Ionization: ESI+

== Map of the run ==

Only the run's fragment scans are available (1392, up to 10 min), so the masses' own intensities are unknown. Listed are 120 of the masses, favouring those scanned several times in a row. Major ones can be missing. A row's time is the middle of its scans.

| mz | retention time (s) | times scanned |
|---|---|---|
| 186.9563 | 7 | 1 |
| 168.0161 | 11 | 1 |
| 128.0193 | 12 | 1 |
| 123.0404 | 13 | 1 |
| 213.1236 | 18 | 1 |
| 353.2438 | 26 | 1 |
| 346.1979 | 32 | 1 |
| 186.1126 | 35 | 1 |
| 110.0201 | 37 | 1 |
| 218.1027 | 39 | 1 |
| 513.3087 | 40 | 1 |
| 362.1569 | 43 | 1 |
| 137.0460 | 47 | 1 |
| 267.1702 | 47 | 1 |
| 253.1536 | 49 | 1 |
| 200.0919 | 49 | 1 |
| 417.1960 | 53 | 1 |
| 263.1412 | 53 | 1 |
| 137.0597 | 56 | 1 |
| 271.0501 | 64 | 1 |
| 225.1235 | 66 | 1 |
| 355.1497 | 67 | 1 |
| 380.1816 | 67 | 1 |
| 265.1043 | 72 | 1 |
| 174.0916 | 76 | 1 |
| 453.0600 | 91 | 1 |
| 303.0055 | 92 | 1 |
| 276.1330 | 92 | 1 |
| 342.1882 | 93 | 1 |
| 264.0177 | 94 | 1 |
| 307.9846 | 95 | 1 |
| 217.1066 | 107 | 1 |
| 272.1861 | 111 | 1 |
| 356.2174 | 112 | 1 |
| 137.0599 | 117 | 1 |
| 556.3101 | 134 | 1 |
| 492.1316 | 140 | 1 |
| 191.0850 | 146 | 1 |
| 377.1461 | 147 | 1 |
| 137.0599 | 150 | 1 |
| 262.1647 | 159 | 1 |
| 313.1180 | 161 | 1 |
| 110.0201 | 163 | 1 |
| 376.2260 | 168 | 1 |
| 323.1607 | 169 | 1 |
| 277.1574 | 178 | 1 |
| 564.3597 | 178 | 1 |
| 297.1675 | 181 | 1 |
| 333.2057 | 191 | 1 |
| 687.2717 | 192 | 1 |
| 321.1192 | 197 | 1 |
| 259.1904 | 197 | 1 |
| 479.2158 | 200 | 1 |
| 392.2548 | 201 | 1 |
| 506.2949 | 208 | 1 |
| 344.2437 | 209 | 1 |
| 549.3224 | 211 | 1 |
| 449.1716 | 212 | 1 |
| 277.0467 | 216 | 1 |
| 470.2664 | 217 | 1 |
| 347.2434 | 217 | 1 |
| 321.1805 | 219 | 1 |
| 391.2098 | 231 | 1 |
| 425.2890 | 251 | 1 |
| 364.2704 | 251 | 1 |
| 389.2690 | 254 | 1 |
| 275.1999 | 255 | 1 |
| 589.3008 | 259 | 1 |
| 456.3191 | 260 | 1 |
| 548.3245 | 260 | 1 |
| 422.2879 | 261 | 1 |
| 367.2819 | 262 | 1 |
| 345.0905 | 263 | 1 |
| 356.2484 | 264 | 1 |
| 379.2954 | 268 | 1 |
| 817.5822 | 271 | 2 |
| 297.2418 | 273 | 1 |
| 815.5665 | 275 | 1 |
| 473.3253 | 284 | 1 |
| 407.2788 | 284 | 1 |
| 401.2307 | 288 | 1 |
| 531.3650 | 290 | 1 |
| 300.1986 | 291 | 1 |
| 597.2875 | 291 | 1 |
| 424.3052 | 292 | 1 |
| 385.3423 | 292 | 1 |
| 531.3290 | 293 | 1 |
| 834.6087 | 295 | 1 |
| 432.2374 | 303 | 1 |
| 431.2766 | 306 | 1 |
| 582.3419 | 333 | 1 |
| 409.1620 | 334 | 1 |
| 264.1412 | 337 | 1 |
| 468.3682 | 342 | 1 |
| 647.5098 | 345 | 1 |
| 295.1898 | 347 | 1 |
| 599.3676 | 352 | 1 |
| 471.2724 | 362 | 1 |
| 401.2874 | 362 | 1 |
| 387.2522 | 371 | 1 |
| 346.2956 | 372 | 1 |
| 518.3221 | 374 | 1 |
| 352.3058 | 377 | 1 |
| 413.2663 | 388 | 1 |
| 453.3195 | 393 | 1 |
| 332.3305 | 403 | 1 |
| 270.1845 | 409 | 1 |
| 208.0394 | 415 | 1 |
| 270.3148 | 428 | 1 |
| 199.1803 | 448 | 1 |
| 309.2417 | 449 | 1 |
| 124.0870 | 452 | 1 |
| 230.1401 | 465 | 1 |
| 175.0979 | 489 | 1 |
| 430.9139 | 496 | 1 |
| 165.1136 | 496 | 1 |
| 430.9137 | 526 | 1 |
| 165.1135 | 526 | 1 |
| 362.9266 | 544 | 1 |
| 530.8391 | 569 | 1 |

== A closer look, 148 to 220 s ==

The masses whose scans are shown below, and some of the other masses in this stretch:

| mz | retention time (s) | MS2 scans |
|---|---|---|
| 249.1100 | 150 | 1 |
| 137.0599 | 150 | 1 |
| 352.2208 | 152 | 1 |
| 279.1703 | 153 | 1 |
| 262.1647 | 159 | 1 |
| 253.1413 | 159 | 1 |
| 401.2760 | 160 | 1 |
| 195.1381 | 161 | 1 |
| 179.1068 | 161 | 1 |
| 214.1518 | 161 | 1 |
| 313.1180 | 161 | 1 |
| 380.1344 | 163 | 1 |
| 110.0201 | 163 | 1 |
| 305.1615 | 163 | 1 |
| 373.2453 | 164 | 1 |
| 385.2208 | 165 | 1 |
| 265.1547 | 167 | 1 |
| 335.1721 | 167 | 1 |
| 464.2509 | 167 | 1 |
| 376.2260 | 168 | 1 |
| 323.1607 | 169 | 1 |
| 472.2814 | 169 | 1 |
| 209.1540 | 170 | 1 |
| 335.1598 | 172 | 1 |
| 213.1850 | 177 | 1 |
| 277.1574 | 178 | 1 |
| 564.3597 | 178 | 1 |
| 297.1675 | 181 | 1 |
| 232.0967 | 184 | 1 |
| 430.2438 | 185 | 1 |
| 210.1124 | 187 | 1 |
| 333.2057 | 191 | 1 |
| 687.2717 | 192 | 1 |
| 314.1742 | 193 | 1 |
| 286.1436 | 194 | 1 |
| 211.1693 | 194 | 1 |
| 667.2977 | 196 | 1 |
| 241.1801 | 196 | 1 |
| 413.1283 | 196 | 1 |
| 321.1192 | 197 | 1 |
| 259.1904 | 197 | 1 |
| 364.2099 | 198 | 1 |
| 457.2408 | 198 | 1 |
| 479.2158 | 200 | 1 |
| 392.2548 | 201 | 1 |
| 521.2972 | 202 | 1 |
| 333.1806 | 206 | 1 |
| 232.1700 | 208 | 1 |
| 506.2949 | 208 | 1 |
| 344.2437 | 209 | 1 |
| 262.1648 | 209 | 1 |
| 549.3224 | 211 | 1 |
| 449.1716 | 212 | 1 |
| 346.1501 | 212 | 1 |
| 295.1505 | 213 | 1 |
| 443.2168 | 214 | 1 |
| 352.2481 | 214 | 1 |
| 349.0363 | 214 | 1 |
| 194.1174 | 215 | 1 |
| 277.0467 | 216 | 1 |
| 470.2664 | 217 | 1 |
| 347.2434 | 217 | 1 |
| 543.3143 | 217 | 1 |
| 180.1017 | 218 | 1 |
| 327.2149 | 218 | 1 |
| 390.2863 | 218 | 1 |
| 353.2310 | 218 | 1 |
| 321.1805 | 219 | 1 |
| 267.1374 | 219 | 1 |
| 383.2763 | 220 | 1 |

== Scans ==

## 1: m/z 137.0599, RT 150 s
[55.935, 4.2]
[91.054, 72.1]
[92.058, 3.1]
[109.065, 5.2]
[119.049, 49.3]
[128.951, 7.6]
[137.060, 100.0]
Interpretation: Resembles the [M+H]+ spectrum of 2-Aminobenzoic acid (Nc1ccccc1C(=O)O, m/z 138.0550); the precursor differs by +CH -N. Likely C8H8O2, observed as [M+H]+.
Peak formulas, by exact mass:
- m/z 137.060 C8H9O2+ (precursor)
- m/z 119.049 C8H7O+ loss of H2O
- m/z 109.065 C7H9O+ loss of CO
- m/z 91.054 C7H7+ loss of CH2O2

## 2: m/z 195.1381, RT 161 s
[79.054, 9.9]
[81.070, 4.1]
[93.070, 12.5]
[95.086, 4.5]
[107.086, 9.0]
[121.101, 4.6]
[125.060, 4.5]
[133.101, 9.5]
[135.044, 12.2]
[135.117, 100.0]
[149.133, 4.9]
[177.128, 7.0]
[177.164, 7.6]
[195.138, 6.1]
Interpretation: Ion formula C12H19O2+; adduct and structure open. (p = 1.00).
Peak formulas, by exact mass:
- m/z 195.138 C12H19O2+ (precursor)
- m/z 177.128 C12H17O+ loss of H2O
- m/z 149.133 C11H17+ loss of CH2O2
- m/z 135.117 C10H15+ loss of C2H4O2
- m/z 133.101 C10H13+ loss of C2H6O2
- m/z 125.060 C7H9O2+ loss of C5H10
- m/z 121.101 C9H13+ loss of C3H6O2
- m/z 107.086 C8H11+ loss of C4H8O2
- m/z 95.086 C7H11+ loss of C5H8O2
- m/z 93.070 C7H9+ loss of C5H10O2
- m/z 81.070 C6H9+ loss of C6H10O2
- m/z 79.054 C6H7+ loss of C6H12O2

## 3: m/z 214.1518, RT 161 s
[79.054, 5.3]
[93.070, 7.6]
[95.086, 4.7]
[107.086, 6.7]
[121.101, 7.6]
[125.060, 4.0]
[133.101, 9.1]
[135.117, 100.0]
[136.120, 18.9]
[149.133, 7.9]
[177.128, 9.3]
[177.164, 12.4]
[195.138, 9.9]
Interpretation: Ion C12H21O3+, likely [M+H]+ of C12H20O3; structure open. The selected precursor is its M+1 isotope peak. (p = 0.91)

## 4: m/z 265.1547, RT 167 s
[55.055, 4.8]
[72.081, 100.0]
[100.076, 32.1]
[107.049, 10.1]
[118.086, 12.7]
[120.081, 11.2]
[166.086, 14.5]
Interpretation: Ion C14H21N2O3+, likely [M+H]+ of C14H20N2O3; structure open. (p = 0.99). Likely class: Carboxylic acids and derivatives.
Possible structures for C14H20N2O3 [M+H]+ (probability):
- Valylphenylalanine, CC(C)C(N)C(=O)NC(Cc1ccccc1)C(=O)O (39%)
- not listed (61%)
Peak formulas, by exact mass:
- m/z 166.086 C9H12NO2+ loss of C5H9NO
- m/z 120.081 C8H10N+ loss of C6H11NO3
- m/z 118.086 C5H12NO2+ loss of C9H9NO
- m/z 107.049 C7H7O+ loss of C7H14N2O2
- m/z 100.076 C5H10NO+ loss of C9H11NO2
- m/z 72.081 C4H10N+ loss of C10H11NO3
- m/z 55.055 C4H7+

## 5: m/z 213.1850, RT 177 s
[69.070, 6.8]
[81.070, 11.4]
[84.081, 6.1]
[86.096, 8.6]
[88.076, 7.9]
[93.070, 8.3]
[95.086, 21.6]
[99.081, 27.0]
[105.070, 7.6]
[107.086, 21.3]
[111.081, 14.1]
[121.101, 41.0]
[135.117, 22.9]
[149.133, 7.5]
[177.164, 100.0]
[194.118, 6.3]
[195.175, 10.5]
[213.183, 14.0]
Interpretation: Ion C13H25O2+, likely [M+H]+ of C13H24O2; structure open. (p = 0.83).
Peak formulas, by exact mass:
- m/z 213.183 C13H25O2+ (precursor)
- m/z 195.175 C13H23O+ loss of H2O
- m/z 177.164 C13H21+ loss of 2 H2O
- m/z 149.133 C11H17+
- m/z 135.117 C10H15+
- m/z 111.081 C7H11O+ loss of C6H14O
- m/z 107.086 C8H11+
- m/z 105.070 C8H9+
- m/z 99.081 C6H11O+ loss of C7H14O
- m/z 95.086 C7H11+ loss of C6H14O2
- m/z 93.070 C7H9+
- m/z 81.070 C6H9+ loss of C7H16O2
- m/z 69.070 C5H9+ loss of C8H16O2

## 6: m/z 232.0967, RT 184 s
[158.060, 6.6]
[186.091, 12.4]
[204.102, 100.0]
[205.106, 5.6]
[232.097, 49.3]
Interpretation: Ion C13H14NO3+, likely [M+H]+ of C13H13NO3; structure open. (p = 0.94).
Peak formulas, by exact mass:
- m/z 232.097 C13H14NO3+ (precursor)
- m/z 204.102 C12H14NO2+ loss of CO
- m/z 186.091 C12H12NO+ loss of CH2O2
- m/z 158.060 C10H8NO+ loss of C3H6O2

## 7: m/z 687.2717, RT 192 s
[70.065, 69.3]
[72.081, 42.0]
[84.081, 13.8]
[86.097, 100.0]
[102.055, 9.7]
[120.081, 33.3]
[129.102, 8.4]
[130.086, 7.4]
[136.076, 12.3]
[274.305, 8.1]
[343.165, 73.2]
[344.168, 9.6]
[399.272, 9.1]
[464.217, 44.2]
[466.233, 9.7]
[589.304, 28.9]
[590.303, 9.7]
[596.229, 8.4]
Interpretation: Level 4: C31H48N2O11PS+.
Peak formulas, by exact mass:
- m/z 589.304 C31H46N2O7P+ loss of H2O4S
- m/z 136.076 C8H10NO+
- m/z 130.086 C6H12NO2+
- m/z 129.102 C6H13N2O+
- m/z 120.081 C8H10N+
- m/z 102.055 C4H8NO2+
- m/z 86.097 C5H12N+
- m/z 84.081 C5H10N+
- m/z 72.081 C4H10N+
- m/z 70.065 C4H8N+

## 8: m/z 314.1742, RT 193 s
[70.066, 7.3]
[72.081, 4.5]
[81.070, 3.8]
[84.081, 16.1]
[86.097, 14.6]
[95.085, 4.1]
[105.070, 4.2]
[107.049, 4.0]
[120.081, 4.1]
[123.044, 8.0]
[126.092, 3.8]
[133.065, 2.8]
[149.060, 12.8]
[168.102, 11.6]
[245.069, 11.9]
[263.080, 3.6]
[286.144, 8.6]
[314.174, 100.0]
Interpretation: Ion formula probably C19H24NO3+. (p = 0.53).
Peak formulas, by exact mass:
- m/z 314.174 C19H24NO3+ (precursor)
- m/z 286.144 C17H20NO3+ loss of C2H4
- m/z 168.102 C9H14NO2+ loss of C10H10O
- m/z 149.060 C9H9O2+ loss of C10H15NO
- m/z 133.065 C9H9O+ loss of C10H15NO2
- m/z 126.092 C7H12NO+ loss of C12H12O2
- m/z 123.044 C7H7O2+ loss of C12H17NO
- m/z 120.081 C8H10N+ loss of C11H14O3
- m/z 107.049 C7H7O+
- m/z 105.070 C8H9+
- m/z 95.085 C7H11+
- m/z 86.097 C5H12N+
- m/z 84.081 C5H10N+
- m/z 81.070 C6H9+
- m/z 72.081 C4H10N+
- m/z 70.066 C4H8N+

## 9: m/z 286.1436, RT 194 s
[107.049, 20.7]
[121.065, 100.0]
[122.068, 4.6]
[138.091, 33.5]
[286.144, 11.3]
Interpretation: Ion formula C17H20NO3+; adduct and structure open. (p = 1.00).
Peak formulas, by exact mass:
- m/z 286.144 C17H20NO3+ (precursor)
- m/z 138.091 C8H12NO+ loss of C9H8O2
- m/z 121.065 C8H9O+ loss of C9H11NO2
- m/z 107.049 C7H7O+ loss of C10H13NO2

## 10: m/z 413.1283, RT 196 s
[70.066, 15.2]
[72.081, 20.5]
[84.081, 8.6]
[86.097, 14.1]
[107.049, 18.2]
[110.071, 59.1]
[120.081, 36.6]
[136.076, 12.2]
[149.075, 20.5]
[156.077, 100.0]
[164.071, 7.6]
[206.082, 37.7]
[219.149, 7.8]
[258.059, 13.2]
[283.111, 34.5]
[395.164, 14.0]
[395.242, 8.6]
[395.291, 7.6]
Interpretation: Low-mass fragments fit 120.081 C8H10N+, 86.097 C5H12N+, 84.081 C5H10N+, 72.081 C4H10N+, 70.066 C4H8N+. Commonly read as 120.081 (phenylalanine immonium), 70.066 (proline immonium), though other structures fit. Ranked ion formulas (unconfirmed): C20H21N4O4S+, score 0.13.

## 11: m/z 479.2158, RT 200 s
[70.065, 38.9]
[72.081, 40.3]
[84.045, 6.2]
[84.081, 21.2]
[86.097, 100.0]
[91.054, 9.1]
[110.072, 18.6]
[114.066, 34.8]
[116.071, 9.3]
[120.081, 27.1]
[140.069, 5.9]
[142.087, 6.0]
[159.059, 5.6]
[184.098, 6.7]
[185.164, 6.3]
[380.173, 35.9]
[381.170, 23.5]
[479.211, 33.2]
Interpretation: Low-mass fragments fit 142.087 C7H12NO2+, 120.081 C8H10N+, 116.071 C5H10NO2+, 114.066 C4H8N3O+, 91.054 C7H7+, 86.097 C5H12N+, 84.081 C5H10N+, 84.045 C4H6NO+, 72.081 C4H10N+, 70.065 C4H8N+. Commonly read as 120.081 (phenylalanine immonium), 86.097 (leucine or isoleucine immonium), 84.081 (lysine or pipecolate immonium), though other structures fit.

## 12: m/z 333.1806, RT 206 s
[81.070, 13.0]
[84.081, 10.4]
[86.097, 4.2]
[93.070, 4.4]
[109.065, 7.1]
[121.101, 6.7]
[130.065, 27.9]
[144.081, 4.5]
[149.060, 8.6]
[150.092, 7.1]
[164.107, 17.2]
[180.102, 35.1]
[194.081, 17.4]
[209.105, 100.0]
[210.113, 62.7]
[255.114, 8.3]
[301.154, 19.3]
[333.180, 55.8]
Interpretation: Best formula C18H24N2O4 as [M+H]+; not identified further.
Peak formulas, by exact mass:
- m/z 333.180 C18H25N2O4+ (precursor)
- m/z 301.154 C17H21N2O3+ loss of CH4O
- m/z 255.114 C15H15N2O2+
- m/z 210.113 C11H16NO3+ loss of C7H9NO
- m/z 209.105 C11H15NO3+•
- m/z 194.081 C10H12NO3+ loss of C8H13NO
- m/z 180.102 C10H14NO2+ loss of C8H11NO2
- m/z 164.107 C10H14NO+ loss of C8H11NO3
- m/z 150.092 C9H12NO+ loss of C9H13NO3
- m/z 149.060 C9H9O2+ loss of C9H16N2O2
- m/z 144.081 C10H10N+ loss of C8H15NO4
- m/z 130.065 C9H8N+
- m/z 121.101 C9H13+
- m/z 109.065 C7H9O+
- m/z 93.070 C7H9+
- m/z 86.097 C5H12N+
- m/z 84.081 C5H10N+
- m/z 81.070 C6H9+

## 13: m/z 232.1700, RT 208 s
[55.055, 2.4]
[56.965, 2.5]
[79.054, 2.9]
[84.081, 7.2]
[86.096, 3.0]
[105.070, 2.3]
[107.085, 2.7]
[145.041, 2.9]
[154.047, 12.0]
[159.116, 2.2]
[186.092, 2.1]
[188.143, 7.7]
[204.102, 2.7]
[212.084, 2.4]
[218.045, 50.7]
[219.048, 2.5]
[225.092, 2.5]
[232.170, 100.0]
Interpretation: Low-mass fragments fit 107.085 C8H11+, 86.096 C5H12N+, 84.081 C5H10N+, 79.054 C6H7+.

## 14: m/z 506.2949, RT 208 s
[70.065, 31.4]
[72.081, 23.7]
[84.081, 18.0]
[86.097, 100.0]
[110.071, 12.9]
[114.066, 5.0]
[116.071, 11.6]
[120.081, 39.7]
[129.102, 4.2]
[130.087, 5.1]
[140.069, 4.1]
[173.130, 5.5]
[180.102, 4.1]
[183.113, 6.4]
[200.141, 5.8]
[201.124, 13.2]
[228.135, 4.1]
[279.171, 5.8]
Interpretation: Ion C24H44NO10+, likely [2M+NH4]+ of C12H20O5; structure open. Another ion of the same compound would help confirm this. (p = 0.87).
Peak formulas, by exact mass:
- m/z 180.102 C10H14NO2+
- m/z 130.087 C6H12NO2+
- m/z 120.081 C8H10N+
- m/z 116.071 C5H10NO2+
- m/z 86.097 C5H12N+
- m/z 84.081 C5H10N+
- m/z 72.081 C4H10N+
- m/z 70.065 C4H8N+

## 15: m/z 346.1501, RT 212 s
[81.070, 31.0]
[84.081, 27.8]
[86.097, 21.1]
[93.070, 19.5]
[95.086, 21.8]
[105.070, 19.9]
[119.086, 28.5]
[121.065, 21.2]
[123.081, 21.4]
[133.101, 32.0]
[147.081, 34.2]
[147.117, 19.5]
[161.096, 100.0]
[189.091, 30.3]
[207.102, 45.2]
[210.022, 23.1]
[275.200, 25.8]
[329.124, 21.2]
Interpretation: Ion formula C15H24NO8+; adduct and structure open. (p = 0.96).
Peak formulas, by exact mass:
- m/z 329.124 C15H21O8+ loss of NH3
- m/z 207.102 C12H15O3+ loss of C3H9NO5
- m/z 189.091 C12H13O2+
- m/z 161.096 C11H13O+ loss of C4H11NO7
- m/z 147.117 C11H15+ loss of C4H9NO8
- m/z 147.081 C10H11O+ loss of C5H13NO7
- m/z 133.101 C10H13+
- m/z 123.081 C8H11O+
- m/z 121.065 C8H9O+
- m/z 119.086 C9H11+
- m/z 105.070 C8H9+
- m/z 95.086 C7H11+
- m/z 93.070 C7H9+
- m/z 81.070 C6H9+

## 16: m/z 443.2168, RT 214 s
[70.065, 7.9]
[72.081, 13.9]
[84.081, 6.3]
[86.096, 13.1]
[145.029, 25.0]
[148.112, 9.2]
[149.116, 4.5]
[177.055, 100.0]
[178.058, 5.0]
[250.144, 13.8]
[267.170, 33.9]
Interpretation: Ion formula C24H31N2O6+; adduct and structure open. (p = 0.95). Likely class: Cinnamic acids and derivatives.
Peak formulas, by exact mass:
- m/z 267.170 C14H23N2O3+ loss of C10H8O3
- m/z 250.144 C14H20NO3+ loss of C10H11NO3
- m/z 177.055 C10H9O3+
- m/z 148.112 C10H14N+
- m/z 145.029 C9H5O2+
- m/z 86.096 C5H12N+
- m/z 84.081 C5H10N+
- m/z 72.081 C4H10N+
- m/z 70.065 C4H8N+

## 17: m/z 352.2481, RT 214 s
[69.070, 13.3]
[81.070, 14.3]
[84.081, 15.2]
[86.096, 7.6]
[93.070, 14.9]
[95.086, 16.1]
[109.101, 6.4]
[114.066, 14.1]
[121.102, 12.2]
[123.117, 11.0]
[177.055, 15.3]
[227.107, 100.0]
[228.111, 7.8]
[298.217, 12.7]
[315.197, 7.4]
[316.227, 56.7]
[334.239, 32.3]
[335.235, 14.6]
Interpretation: Ion formula C20H34NO4+; adduct and structure open. (p = 0.95).
Peak formulas, by exact mass:
- m/z 334.239 C20H32NO3+ loss of H2O
- m/z 316.227 C20H30NO2+ loss of 2 H2O
- m/z 298.217 C20H28NO+ loss of 3 H2O
- m/z 177.055 C10H9O3+
- m/z 123.117 C9H15+
- m/z 121.102 C9H13+
- m/z 109.101 C8H13+
- m/z 95.086 C7H11+
- m/z 93.070 C7H9+
- m/z 86.096 C5H12N+
- m/z 84.081 C5H10N+
- m/z 81.070 C6H9+
- m/z 69.070 C5H9+

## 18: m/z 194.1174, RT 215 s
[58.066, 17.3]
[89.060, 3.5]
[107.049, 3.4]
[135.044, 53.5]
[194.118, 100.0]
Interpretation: Tentatively (4-carboxyphenyl)methyl-trimethylazanium, C[N+](C)(C)Cc1ccc(C(=O)O)cc1 (C11H16NO2, [M]+). (p = 0.56).
Possible structures for C11H16NO2 [M]+ (probability):
- (4-carboxyphenyl)methyl-trimethylazanium, C[N+](C)(C)Cc1ccc(C(=O)O)cc1 (56%)
- (3-carboxyphenyl)methyl-trimethylazanium, C[N+](C)(C)Cc1cccc(C(=O)O)c1 (6%)
- not listed (38%)
Peak formulas, by exact mass:
- m/z 194.118 C11H16NO2+ (precursor)
- m/z 135.044 C8H7O2+ loss of C3H9N
- m/z 107.049 C7H7O+ loss of C4H9NO
- m/z 58.066 C3H8N+ loss of C8H8O2

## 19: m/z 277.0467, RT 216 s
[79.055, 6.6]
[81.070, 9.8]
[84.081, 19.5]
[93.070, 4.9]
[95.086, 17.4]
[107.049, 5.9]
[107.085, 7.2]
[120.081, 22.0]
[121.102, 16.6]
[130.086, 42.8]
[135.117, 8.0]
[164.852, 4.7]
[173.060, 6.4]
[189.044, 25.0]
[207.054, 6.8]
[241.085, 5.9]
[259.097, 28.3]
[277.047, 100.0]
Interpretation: Likely inorganic or metal-containing ion. This scan alone may not settle the call. (p = 0.78)

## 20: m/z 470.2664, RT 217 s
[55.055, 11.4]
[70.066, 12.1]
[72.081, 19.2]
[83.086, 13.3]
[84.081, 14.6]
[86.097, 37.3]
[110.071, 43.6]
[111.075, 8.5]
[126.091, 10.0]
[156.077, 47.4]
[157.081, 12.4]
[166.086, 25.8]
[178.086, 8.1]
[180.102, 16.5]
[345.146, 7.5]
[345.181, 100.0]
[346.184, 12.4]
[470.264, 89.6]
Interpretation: Low-mass fragments fit 86.097 C5H12N+, 84.081 C5H10N+, 83.086 C6H11+, 72.081 C4H10N+, 70.066 C4H8N+, 55.055 C4H7+. Commonly read as 86.097 (leucine or isoleucine immonium), though other structures fit.

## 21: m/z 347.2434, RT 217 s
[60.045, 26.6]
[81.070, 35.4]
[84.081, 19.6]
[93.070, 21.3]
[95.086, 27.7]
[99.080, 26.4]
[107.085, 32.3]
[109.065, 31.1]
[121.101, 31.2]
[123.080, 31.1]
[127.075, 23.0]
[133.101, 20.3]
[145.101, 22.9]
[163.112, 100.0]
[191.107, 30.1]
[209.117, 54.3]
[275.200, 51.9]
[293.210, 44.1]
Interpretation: Low-mass fragments fit 145.101 C11H13+, 133.101 C10H13+, 121.101 C9H13+, 107.085 C8H11+, 95.086 C7H11+, 93.070 C7H9+, 84.081 C5H10N+, 81.070 C6H9+, 60.045 C2H6NO+. Commonly read as 84.081 (lysine or pipecolate immonium), though other structures fit.

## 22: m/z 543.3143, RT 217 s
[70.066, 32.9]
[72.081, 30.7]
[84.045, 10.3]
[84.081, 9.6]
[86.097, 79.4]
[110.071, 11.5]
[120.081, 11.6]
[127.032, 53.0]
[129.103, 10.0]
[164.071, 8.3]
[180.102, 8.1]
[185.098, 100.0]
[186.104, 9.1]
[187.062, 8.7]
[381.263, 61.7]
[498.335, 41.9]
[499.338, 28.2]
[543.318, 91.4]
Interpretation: Precursor loses C6H10O5 to 381.263. Low-mass fragments fit 129.103 C6H13N2O+, 120.081 C8H10N+, 86.097 C5H12N+, 84.081 C5H10N+, 84.045 C4H6NO+, 72.081 C4H10N+, 70.066 C4H8N+. Commonly read as 86.097 (leucine or isoleucine immonium), 70.066 (proline immonium), though other structures fit.

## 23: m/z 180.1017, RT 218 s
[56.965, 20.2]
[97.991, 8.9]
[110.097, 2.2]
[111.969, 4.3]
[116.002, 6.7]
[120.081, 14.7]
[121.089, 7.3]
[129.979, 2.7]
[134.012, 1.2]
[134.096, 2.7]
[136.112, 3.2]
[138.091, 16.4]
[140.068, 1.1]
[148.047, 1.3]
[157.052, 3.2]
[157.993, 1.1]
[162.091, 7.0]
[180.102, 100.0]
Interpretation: Ion formula C10H14NO2+; adduct and structure open. (p = 0.93).
Peak formulas, by exact mass:
- m/z 180.102 C10H14NO2+ (precursor)
- m/z 162.091 C10H12NO+ loss of H2O
- m/z 138.091 C8H12NO+ loss of C2H2O
- m/z 136.112 C9H14N+ loss of CO2
- m/z 134.096 C9H12N+ loss of CH2O2
- m/z 121.089 C8H11N+•
- m/z 120.081 C8H10N+ loss of C2H4O2
- m/z 110.097 C7H12N+ loss of C3H2O2

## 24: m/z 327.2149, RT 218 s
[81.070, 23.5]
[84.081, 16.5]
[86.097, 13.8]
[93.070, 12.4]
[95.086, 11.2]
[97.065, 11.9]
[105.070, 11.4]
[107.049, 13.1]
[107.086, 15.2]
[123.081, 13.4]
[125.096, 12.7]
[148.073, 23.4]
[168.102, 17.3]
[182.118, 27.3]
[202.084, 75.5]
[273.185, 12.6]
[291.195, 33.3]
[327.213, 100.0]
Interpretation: Precursor loses 2 H2O to 291.195. Low-mass fragments fit 125.096 C8H13O+, 107.086 C8H11+, 107.049 C7H7O+, 105.070 C8H9+, 95.086 C7H11+, 93.070 C7H9+, 86.097 C5H12N+, 84.081 C5H10N+, 81.070 C6H9+. Commonly read as 84.081 (lysine or pipecolate immonium), though other structures fit.

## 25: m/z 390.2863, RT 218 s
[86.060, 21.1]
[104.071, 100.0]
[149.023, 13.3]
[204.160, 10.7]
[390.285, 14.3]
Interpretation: Ion formula probably C20H40NO6+. This scan alone may not settle the call. (p = 0.66).
Peak formulas, by exact mass:
- m/z 390.285 C20H40NO6+ (precursor)
- m/z 204.160 C10H22NO3+ loss of C10H18O3
- m/z 149.023 C8H5O3+

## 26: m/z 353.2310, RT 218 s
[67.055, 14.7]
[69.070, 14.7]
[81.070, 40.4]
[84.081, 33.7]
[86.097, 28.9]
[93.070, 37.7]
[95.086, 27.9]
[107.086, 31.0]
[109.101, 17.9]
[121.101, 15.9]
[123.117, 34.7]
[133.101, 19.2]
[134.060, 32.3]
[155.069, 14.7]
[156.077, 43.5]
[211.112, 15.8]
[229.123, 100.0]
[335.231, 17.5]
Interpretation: Low-mass fragments fit 156.077 C6H10N3O2+, 133.101 C10H13+, 123.117 C9H15+, 121.101 C9H13+, 109.101 C8H13+, 107.086 C8H11+, 95.086 C7H11+, 93.070 C7H9+, 86.097 C5H12N+, 84.081 C5H10N+, 81.070 C6H9+, 69.070 C5H9+, 67.055 C5H7+. Commonly read as 86.097 (leucine or isoleucine immonium), 84.081 (lysine or pipecolate immonium), though other structures fit.

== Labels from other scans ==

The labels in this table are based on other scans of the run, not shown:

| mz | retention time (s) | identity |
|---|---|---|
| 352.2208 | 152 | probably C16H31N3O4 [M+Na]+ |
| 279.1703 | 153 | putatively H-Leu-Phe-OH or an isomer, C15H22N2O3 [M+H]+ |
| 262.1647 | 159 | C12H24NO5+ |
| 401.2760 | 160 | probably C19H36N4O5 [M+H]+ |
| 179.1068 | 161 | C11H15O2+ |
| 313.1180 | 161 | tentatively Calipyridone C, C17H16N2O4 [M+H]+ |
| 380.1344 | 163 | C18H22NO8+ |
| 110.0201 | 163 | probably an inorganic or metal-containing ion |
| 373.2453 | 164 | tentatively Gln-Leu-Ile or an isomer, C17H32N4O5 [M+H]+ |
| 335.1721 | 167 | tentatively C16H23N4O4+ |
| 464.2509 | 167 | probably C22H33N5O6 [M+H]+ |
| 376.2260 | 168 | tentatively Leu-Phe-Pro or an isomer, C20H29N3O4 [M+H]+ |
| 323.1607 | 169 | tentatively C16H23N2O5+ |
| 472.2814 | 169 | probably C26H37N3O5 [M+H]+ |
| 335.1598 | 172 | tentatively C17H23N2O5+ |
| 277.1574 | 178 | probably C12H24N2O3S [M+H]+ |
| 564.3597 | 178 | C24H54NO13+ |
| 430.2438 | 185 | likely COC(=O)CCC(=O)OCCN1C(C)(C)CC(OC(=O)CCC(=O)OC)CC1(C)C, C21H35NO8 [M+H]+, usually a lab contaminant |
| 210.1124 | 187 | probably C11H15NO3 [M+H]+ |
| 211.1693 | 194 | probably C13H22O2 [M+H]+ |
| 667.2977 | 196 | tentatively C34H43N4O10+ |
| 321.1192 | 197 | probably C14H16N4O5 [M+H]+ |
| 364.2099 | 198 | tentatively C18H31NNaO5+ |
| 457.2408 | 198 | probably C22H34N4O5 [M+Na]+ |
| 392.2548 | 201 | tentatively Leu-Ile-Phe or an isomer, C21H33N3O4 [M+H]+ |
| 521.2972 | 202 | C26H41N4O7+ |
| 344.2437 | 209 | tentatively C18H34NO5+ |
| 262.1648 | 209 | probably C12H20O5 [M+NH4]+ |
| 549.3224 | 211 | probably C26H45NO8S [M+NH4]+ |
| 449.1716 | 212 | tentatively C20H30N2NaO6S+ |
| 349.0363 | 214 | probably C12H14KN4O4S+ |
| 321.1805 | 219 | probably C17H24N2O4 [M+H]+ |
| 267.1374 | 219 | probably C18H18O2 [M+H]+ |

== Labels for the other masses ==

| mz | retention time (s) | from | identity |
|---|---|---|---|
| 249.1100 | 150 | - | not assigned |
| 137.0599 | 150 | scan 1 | probably C8H8O2 [M+H]+ |
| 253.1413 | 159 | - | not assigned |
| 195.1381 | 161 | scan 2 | C12H19O2+ |
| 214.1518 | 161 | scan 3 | perhaps an isotope peak of C12H21O3+ |
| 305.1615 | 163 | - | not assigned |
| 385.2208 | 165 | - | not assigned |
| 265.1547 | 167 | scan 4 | probably C14H20N2O3 [M+H]+ |
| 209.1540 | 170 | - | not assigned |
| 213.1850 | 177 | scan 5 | probably C13H24O2 [M+H]+ |
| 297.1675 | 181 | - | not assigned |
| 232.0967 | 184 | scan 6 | probably C13H13NO3 [M+H]+ |
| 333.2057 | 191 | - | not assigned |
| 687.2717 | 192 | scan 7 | C31H48N2O11PS+ |
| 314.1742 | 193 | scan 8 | tentatively C19H24NO3+ |
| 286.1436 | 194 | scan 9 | C17H20NO3+ |
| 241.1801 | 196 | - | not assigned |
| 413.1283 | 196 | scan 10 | not assigned |
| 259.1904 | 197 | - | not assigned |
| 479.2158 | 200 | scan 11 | not assigned |
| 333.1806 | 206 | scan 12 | probably C18H24N2O4 [M+H]+ |
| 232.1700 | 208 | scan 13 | not assigned |
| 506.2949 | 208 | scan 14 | probably C12H20O5 [2M+NH4]+ |
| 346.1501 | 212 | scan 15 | C15H24NO8+ |
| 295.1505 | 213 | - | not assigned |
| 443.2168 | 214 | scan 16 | C24H31N2O6+ |
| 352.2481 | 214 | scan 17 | C20H34NO4+ |
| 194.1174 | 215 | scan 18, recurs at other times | tentatively (4-carboxyphenyl)methyl-trimethylazanium, C11H16NO2 [M]+, usually a lab contaminant (perhaps background, or a peak's tail) |
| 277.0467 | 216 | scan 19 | probably an inorganic or metal-containing ion |
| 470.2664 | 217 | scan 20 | not assigned |
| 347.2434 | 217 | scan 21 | not assigned |
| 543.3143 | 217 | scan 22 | not assigned |
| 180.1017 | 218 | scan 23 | C10H14NO2+ |
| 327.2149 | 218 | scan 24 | not assigned |
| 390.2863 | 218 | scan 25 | tentatively C20H40NO6+ |
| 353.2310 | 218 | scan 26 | not assigned |
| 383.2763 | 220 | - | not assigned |